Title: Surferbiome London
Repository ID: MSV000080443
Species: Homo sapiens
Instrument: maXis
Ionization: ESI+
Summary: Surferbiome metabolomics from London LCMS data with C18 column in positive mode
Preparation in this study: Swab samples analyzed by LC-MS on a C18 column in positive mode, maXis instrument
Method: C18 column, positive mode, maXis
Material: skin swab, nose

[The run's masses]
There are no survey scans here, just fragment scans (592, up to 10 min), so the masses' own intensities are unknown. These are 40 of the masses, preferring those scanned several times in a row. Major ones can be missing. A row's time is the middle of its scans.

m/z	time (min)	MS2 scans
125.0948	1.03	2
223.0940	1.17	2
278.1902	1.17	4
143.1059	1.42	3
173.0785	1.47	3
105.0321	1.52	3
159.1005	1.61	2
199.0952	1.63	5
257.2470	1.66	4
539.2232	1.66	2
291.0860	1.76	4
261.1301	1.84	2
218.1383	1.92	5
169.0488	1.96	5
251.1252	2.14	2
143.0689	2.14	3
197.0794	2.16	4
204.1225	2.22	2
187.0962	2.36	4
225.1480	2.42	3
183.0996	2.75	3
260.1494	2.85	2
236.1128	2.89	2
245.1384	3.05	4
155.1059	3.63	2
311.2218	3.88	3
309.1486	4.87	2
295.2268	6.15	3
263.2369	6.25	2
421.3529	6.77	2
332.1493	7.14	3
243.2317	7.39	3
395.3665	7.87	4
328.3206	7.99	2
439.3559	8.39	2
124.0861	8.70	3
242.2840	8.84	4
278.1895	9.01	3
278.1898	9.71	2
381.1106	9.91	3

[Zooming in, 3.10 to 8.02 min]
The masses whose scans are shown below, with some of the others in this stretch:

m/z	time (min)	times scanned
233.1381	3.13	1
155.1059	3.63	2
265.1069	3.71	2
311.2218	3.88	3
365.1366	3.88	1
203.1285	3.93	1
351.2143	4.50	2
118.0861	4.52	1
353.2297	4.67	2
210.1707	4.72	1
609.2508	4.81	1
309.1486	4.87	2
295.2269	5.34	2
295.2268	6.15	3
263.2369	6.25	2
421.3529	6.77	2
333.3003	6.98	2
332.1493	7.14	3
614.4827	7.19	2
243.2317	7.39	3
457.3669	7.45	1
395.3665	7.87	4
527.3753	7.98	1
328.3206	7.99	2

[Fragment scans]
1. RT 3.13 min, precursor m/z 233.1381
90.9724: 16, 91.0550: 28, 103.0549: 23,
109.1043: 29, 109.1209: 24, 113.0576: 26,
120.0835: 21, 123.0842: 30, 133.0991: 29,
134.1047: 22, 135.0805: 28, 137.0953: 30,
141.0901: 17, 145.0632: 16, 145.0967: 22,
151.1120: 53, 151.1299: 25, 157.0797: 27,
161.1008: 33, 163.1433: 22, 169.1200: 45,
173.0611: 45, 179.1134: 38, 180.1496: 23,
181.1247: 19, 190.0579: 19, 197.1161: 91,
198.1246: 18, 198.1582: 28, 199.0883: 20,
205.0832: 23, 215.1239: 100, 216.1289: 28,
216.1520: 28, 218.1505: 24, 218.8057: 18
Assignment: Ion formula C11H21O5+; adduct and structure open. This scan alone may not settle the call. Some main peaks are unassigned, so the spectrum may be mixed.

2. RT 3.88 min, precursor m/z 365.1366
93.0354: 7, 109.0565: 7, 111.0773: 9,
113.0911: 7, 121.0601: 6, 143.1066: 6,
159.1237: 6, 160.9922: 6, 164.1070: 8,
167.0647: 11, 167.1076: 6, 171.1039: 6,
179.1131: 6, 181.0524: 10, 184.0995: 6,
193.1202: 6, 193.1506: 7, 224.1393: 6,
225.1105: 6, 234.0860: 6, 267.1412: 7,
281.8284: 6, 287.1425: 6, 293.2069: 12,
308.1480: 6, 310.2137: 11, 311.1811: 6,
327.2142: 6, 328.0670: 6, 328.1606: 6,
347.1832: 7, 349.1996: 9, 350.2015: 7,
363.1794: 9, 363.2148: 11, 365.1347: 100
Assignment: Best ion formula, uncertain: C20H22NaO5+. This scan alone may not settle the call.

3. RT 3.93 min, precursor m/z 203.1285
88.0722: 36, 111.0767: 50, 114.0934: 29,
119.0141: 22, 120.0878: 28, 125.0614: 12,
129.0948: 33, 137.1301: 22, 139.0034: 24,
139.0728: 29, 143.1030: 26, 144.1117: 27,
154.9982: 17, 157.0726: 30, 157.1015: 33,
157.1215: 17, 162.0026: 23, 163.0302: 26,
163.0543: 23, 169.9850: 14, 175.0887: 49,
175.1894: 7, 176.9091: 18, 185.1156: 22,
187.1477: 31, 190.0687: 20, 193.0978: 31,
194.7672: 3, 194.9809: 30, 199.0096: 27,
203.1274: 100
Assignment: Ion formula C10H19O4+; adduct and structure open. This scan alone may not settle the call. Some main peaks are unassigned, so the spectrum may be mixed.

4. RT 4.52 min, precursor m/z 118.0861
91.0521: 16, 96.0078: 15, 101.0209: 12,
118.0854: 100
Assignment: Best ion formula, uncertain: C5H12NO2+.

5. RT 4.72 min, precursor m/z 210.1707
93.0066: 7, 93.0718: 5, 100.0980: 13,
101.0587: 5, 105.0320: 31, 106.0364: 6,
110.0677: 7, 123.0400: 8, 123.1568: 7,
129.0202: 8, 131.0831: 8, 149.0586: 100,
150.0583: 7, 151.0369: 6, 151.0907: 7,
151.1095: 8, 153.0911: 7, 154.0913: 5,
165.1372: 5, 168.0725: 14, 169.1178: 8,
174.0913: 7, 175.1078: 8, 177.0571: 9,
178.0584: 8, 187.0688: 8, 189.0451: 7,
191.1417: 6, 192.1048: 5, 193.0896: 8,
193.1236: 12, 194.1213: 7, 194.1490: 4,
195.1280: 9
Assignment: Fragments with one fitting formula: 165.1372 C10H17N2+. No formula scored well. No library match.

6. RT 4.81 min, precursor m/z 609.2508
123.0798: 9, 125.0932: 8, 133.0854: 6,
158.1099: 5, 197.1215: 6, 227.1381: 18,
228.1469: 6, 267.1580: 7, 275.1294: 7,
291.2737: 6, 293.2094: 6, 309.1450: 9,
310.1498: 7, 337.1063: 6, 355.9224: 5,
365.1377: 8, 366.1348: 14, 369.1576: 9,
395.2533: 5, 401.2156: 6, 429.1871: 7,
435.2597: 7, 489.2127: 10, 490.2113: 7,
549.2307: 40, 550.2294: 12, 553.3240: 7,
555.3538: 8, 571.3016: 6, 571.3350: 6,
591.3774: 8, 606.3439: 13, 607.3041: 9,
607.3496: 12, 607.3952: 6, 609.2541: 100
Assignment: Losses from the precursor: C6H12O6 to 429.1871. No formula scored well. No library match.

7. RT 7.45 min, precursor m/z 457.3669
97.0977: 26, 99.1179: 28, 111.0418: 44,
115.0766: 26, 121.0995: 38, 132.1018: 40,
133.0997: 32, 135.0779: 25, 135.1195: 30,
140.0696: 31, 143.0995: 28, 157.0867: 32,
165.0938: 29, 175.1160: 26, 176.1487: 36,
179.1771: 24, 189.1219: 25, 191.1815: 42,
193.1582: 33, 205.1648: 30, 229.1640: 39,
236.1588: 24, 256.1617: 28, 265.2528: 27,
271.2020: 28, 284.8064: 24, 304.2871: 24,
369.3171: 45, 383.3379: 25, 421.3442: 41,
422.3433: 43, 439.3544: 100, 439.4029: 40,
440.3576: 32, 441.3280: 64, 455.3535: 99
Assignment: Ion formula C30H49O3+; adduct and structure open.

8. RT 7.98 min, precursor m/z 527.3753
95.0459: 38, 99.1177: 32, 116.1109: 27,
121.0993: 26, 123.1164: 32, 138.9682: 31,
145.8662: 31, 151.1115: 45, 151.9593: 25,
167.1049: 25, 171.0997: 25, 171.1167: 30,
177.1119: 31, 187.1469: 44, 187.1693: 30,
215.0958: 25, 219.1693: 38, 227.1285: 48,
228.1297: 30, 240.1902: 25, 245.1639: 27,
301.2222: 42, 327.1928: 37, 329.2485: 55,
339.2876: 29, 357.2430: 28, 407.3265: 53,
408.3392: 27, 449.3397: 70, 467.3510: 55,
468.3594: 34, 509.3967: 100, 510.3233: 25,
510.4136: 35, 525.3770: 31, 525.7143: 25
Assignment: Losses from the precursor: C2H4O2 to 467.3510. Fragments with one fitting formula: 171.1167 C13H15+, 151.1115 C10H15O+, 123.1164 C9H15+. No formula scored well. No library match.

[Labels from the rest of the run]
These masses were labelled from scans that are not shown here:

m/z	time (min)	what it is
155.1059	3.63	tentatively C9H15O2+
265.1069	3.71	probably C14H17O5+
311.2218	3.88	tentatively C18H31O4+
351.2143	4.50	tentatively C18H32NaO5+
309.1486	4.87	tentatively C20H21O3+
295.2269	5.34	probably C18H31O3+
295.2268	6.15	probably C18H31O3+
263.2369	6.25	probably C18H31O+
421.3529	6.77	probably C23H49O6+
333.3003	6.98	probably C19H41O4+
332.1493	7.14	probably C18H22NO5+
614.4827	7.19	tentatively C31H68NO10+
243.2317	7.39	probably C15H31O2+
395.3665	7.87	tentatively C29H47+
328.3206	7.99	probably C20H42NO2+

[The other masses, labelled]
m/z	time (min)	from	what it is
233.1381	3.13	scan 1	probably C11H21O5+ (the spectrum may be mixed)
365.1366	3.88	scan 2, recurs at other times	tentatively C20H22NaO5+ (perhaps background, or a peak's tail)
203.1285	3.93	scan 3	probably C10H19O4+ (the spectrum may be mixed)
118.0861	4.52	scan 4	tentatively C5H12NO2+
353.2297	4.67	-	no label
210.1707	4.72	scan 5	no label
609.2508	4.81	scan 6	no label
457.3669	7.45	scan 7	probably C30H49O3+
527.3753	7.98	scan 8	no label